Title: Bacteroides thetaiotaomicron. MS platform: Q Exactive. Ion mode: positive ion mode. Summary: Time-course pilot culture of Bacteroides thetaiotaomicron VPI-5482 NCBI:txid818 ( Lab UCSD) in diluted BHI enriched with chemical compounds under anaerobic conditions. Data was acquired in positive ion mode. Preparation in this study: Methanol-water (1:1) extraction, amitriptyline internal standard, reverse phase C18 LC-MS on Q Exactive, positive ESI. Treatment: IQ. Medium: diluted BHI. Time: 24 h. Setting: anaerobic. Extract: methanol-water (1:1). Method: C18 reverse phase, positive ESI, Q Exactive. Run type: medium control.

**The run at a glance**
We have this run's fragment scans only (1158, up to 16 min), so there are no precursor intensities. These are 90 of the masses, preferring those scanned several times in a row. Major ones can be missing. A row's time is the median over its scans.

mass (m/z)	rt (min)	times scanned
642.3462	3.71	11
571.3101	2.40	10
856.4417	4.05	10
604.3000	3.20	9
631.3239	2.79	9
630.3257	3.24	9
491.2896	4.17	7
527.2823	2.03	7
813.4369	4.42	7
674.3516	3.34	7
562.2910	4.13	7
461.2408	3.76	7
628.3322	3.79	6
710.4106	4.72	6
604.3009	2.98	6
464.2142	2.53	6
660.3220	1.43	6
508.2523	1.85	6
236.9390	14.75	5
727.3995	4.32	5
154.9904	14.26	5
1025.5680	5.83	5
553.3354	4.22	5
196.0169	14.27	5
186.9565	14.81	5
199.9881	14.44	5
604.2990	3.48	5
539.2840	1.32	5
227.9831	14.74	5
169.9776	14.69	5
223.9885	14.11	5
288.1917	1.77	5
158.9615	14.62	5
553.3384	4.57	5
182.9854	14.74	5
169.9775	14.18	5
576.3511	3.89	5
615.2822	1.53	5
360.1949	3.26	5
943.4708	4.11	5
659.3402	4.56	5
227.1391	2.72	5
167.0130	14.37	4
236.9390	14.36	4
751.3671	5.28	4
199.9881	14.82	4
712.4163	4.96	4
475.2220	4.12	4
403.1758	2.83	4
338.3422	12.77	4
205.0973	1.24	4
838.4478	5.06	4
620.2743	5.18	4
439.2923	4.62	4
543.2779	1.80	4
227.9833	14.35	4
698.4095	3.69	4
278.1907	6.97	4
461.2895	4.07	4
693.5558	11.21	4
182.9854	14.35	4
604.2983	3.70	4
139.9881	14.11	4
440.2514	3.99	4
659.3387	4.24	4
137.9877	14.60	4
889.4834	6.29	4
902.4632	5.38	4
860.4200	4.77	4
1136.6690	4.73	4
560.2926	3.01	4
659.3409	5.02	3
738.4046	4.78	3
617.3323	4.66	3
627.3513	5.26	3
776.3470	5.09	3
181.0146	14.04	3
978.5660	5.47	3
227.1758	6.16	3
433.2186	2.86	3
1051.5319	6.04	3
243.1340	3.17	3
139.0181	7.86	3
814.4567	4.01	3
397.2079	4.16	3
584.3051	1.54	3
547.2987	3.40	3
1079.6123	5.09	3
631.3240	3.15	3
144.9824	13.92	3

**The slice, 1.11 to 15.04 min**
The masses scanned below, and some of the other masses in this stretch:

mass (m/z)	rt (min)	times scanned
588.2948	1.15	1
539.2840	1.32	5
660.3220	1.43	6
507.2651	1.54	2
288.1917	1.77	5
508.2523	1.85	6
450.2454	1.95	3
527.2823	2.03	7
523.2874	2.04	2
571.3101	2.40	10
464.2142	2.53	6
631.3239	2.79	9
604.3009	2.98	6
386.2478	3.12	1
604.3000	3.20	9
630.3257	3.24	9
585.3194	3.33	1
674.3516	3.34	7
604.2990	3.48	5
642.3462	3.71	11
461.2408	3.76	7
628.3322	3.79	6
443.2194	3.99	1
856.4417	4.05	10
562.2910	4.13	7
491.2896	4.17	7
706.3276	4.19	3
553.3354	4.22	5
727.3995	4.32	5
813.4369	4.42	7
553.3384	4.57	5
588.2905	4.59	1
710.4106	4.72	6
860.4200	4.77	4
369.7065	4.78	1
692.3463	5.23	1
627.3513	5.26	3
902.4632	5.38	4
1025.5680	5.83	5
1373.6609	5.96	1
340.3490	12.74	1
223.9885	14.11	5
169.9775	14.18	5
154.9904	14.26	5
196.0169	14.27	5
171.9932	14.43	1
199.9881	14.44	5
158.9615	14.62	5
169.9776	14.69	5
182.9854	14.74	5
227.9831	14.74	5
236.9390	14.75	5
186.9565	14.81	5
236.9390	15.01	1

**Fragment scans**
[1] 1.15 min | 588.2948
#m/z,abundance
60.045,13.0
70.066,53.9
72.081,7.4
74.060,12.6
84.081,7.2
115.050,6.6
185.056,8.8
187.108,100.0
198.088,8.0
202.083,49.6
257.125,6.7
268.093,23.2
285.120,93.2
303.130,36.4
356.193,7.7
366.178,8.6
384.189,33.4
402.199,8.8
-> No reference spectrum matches. Formula: undetermined. By mass alone: 115.050 C4H7N2O2+, 84.081 C5H10N+, 74.060 C3H8NO+, 72.081 C4H10N+, 70.066 C4H8N+, 60.045 C2H6NO+.

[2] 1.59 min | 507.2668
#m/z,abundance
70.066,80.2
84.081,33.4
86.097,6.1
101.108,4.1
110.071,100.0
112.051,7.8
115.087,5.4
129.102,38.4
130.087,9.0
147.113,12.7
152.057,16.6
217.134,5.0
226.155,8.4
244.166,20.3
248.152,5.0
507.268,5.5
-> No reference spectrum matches. Formula candidates: C21H39N4O10+, score 0.15. By mass alone: 147.113 C6H15N2O2+, 130.087 C6H12NO2+, 115.087 C5H11N2O+, 86.097 C5H12N+, 84.081 C5H10N+, 70.066 C4H8N+.

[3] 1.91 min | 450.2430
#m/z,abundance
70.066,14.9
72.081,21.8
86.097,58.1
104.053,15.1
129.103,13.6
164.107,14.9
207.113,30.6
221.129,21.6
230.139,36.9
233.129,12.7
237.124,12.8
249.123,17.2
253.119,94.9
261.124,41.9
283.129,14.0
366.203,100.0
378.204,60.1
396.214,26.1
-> Probably not a sample metabolite as such: magnesium adduct ion, MgC18H39N4O5Cl+. (p = 0.74)

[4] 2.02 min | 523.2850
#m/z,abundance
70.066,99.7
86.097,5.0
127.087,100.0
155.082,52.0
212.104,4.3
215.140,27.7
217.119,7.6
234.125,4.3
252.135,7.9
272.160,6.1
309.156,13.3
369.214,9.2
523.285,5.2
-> C24H39N6O7+; most likely C24H38N6O7 as [M+H]+. No structure assigned. A better scan would help confirm this. (p = 0.85).
Peaks:
- 70.066 = C4H8N+
- 86.097 = C5H12N+
- 127.087 = C6H11N2O+
- 155.082 = C7H11N2O2+
- 212.104 = C9H14N3O3+
- 215.140 = C10H19N2O3+
- 234.125 = C12H16N3O2+
- 252.135 = C12H18N3O3+
- 309.156 = C14H21N4O4+
- 369.214 = C17H29N4O5+
- 523.285 = C24H39N6O7+ precursor
Ranked candidates for C24H38N6O7 [M+H]+:
- CC(C)C(NC(=O)C1CCCN1C(=O)CNC(=O)C1CCCN1C(=O)C1CCCN1C(=O)CN)C(=O)O (in silico): 15%
- other: 85%

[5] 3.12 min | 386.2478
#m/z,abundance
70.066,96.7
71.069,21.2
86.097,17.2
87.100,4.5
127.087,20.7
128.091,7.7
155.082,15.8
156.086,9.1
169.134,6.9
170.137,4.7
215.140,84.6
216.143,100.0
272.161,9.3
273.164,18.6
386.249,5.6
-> C18H33N4O5+; most likely C18H32N4O5 as [M+H]+. No structure assigned. What was isolated is the M+1 isotope of that ion. (p = 0.93)

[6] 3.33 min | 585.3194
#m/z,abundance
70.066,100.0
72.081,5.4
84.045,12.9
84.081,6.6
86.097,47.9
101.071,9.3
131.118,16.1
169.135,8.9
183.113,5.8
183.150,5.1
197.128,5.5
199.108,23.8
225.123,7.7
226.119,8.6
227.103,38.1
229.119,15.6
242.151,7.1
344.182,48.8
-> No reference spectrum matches. Formula candidates: C32H45N2O8+, score 0.10. By mass alone: 169.135 C9H17N2O+, 101.071 C4H9N2O+, 86.097 C5H12N+, 84.081 C5H10N+, 84.045 C4H6NO+, 72.081 C4H10N+, 70.066 C4H8N+.

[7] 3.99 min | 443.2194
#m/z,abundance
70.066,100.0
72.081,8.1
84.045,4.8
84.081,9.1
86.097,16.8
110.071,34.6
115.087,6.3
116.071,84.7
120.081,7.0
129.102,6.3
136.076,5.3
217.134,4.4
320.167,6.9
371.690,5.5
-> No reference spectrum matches. Formula candidates: C25H27N6O2+, score 0.15. By mass alone: 120.081 C8H10N+, 116.071 C5H10NO2+, 115.087 C5H11N2O+, 110.071 C5H8N3+, 86.097 C5H12N+, 84.081 C5H10N+, 72.081 C4H10N+, 70.066 C4H8N+.

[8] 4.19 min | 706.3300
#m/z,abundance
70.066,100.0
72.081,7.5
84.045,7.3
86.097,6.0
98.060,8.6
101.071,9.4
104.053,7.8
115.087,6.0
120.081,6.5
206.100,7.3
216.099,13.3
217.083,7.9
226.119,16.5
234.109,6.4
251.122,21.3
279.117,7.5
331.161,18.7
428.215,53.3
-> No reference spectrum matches. Formula: undetermined. By mass alone: 120.081 C8H10N+, 115.087 C5H11N2O+, 101.071 C4H9N2O+, 98.060 C5H8NO+, 86.097 C5H12N+, 84.045 C4H6NO+, 72.081 C4H10N+, 70.066 C4H8N+.

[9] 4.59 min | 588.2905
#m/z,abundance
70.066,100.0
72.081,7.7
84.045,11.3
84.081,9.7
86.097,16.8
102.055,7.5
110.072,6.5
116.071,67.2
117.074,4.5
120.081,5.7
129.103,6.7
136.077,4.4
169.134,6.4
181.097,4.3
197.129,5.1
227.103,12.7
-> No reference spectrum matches. Formula: undetermined. By mass alone: 129.103 C6H13N2O+, 120.081 C8H10N+, 116.071 C5H10NO2+, 102.055 C4H8NO2+, 86.097 C5H12N+, 84.081 C5H10N+, 84.045 C4H6NO+, 72.081 C4H10N+, 70.066 C4H8N+.

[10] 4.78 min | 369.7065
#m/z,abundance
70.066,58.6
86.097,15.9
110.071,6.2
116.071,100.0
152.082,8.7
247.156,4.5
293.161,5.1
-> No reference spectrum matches. Formula: undetermined. By mass alone: 116.071 C5H10NO2+, 110.071 C5H8N3+, 86.097 C5H12N+, 70.066 C4H8N+.

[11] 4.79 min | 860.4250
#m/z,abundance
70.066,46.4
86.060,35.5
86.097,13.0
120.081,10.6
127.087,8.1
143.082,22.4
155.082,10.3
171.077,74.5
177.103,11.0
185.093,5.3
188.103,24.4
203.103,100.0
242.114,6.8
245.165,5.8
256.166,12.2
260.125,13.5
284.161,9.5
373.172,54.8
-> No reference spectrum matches. Formula: undetermined. By mass alone: 171.077 C7H11N2O3+, 155.082 C7H11N2O2+, 143.082 C6H11N2O2+, 127.087 C6H11N2O+, 120.081 C8H10N+, 86.097 C5H12N+, 86.060 C4H8NO+, 70.066 C4H8N+.

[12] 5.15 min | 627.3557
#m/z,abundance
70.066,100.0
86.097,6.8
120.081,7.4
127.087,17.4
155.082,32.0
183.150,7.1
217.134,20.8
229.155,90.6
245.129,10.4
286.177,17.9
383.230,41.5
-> [M+H]+ of C32H46N6O7; probably Isoleucine, L-prolyl-phenylalanyl-prolylglycyl-prolyl-, CCC(C)C(NC(=O)C1CCCN1C(=O)CNC(=O)C1CCCN1C(=O)C(Cc1ccccc1)NC(=O)C1CCCN1)C(=O)O or a near isomer. (p = 0.74).
Peaks:
- 70.066 = C4H8N+
- 86.097 = C5H12N+
- 120.081 = C8H10N+
- 127.087 = C6H11N2O+
- 155.082 = C7H11N2O2+
- 183.150 = C10H19N2O+
- 217.134 = C13H17N2O+
- 229.155 = C11H21N2O3+
- 245.129 = C14H17N2O2+
- 286.177 = C13H24N3O4+
- 383.230 = C18H31N4O5+

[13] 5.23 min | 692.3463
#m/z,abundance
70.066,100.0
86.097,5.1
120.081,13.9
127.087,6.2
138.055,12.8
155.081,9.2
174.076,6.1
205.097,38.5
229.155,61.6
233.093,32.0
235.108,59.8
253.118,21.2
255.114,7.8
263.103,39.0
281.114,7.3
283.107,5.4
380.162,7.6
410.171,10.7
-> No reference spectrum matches. Formula: undetermined. By mass alone: 120.081 C8H10N+, 86.097 C5H12N+, 70.066 C4H8N+.

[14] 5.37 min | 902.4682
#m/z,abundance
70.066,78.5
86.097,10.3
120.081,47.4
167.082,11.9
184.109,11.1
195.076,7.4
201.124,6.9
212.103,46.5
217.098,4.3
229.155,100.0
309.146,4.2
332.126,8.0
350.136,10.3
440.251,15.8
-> [M+H]+ of C42H63N9O13; a weak lead is CCC(C)C(NC(=O)C1CCCN1C(=O)C(CC(N)=O)NC(=O)C1CCCN1C(=O)C(NC(=O)C(CC(=O)O)NC(=O)C(CO)NC(=O)C(N)Cc1ccccc1)C(C)CC)C(=O)O or something close to it. (p = 0.51).
Peaks:
- 70.066 = C4H8N+
- 86.097 = C5H12N+
- 120.081 = C8H10N+
- 167.082 = C8H11N2O2+
- 184.109 = C8H14N3O2+
- 195.076 = C9H11N2O3+
- 201.124 = C9H17N2O3+
- 212.103 = C9H14N3O3+
- 217.098 = C12H13N2O2+
- 229.155 = C11H21N2O3+
Ranked candidates for C42H63N9O13 [M+H]+:
- CCC(C)C(NC(=O)C1CCCN1C(=O)C(CC(N)=O)NC(=O)C1CCCN1C(=O)C(NC(=O)C(CC(=O)O)NC(=O)C(CO)NC(=O)C(N)Cc1ccccc1)C(C)CC)C(=O)O: 28%
- CCC(C)C(NC(=O)C(CC(=O)O)NC(=O)C(CO)NC(=O)C(N)Cc1ccccc1)C(=O)N1CCCC1C(=O)NC(CC(N)=O)C(=O)N1CCCC1C(=O)NC(CC(C)C)C(=O)O (in silico): 3%
- other: 69%

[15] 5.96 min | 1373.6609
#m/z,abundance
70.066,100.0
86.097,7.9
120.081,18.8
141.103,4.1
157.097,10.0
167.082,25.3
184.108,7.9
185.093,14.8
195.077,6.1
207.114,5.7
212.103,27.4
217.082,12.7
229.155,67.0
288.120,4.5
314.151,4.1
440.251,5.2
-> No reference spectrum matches. Formula: undetermined. By mass alone: 167.082 C8H11N2O2+, 120.081 C8H10N+, 86.097 C5H12N+, 70.066 C4H8N+.

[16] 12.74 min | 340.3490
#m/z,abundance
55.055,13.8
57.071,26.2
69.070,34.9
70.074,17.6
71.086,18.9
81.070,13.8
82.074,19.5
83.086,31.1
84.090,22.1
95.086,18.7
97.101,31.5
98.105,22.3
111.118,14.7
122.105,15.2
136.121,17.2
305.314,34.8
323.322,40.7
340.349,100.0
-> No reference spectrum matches. Formula: undetermined. Precursor loses NH3 to 323.322. By mass alone: 111.118 C8H15+, 97.101 C7H13+, 95.086 C7H11+, 83.086 C6H11+, 81.070 C6H9+, 71.086 C5H11+, 69.070 C5H9+, 57.071 C4H9+, 55.055 C4H7+.

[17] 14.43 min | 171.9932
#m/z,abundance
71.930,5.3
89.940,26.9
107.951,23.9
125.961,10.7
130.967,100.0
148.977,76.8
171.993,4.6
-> Likely inorganic or metal-containing ion. (p = 0.80)

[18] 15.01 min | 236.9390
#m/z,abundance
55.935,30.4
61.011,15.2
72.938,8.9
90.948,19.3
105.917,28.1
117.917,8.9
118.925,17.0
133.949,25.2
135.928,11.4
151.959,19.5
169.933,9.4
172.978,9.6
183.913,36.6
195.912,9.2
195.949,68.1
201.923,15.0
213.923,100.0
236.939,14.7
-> Likely inorganic or metal-containing ion. (p = 0.80)

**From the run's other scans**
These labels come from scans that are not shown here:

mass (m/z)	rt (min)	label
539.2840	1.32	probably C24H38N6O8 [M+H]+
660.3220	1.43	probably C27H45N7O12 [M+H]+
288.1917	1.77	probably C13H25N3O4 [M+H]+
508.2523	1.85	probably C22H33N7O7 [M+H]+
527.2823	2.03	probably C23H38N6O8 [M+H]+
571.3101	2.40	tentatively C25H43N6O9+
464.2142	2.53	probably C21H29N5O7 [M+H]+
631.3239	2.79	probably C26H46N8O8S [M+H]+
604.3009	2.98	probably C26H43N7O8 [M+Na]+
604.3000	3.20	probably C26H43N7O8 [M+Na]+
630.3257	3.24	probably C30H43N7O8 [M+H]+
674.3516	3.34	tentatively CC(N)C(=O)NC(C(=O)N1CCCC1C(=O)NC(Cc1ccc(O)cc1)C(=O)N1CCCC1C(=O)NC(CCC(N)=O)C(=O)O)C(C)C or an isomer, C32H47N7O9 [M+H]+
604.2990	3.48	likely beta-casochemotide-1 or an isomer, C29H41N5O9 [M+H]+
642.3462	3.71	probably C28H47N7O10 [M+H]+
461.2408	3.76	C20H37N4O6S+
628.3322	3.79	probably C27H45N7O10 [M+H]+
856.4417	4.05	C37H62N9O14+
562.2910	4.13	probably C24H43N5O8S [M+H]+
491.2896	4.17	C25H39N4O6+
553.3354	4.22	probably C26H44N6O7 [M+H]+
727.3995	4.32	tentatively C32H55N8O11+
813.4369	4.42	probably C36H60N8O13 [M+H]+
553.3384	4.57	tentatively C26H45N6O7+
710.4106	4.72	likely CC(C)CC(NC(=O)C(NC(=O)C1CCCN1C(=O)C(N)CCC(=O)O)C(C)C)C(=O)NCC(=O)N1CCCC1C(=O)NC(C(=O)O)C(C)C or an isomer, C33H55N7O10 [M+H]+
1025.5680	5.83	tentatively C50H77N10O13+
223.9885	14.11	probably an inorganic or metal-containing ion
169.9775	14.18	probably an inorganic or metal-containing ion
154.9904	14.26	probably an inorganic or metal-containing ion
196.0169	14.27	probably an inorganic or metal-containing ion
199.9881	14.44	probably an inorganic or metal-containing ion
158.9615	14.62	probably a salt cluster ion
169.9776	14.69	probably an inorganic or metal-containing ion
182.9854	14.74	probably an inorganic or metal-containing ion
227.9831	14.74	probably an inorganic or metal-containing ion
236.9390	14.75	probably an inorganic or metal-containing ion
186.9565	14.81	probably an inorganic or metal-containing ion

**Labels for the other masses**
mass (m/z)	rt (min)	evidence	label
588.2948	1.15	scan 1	no label
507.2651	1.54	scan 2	no label
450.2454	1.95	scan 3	probably a magnesium adduct ion
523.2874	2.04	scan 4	probably C24H38N6O7 [M+H]+
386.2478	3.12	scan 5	perhaps an isotope peak of C18H33N4O5+
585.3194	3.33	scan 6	no label
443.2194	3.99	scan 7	no label
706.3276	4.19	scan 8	no label
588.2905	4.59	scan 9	no label
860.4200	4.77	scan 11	no label
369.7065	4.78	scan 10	no label
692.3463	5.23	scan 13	no label
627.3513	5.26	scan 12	likely Isoleucine, L-prolyl-phenylalanyl-prolylglycyl-prolyl- or an isomer, C32H46N6O7 [M+H]+
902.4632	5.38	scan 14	tentatively CCC(C)C(NC(=O)C1CCCN1C(=O)C(CC(N)=O)NC(=O)C1CCCN1C(=O)C(NC(=O)C(CC(=O)O)NC(=O)C(CO)NC(=O)C(N)Cc1ccccc1)C(C)CC)C(=O)O or an isomer, C42H63N9O13 [M+H]+
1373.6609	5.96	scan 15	no label
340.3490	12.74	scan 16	no label
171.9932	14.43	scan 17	probably an inorganic or metal-containing ion
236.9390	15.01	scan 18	probably an inorganic or metal-containing ion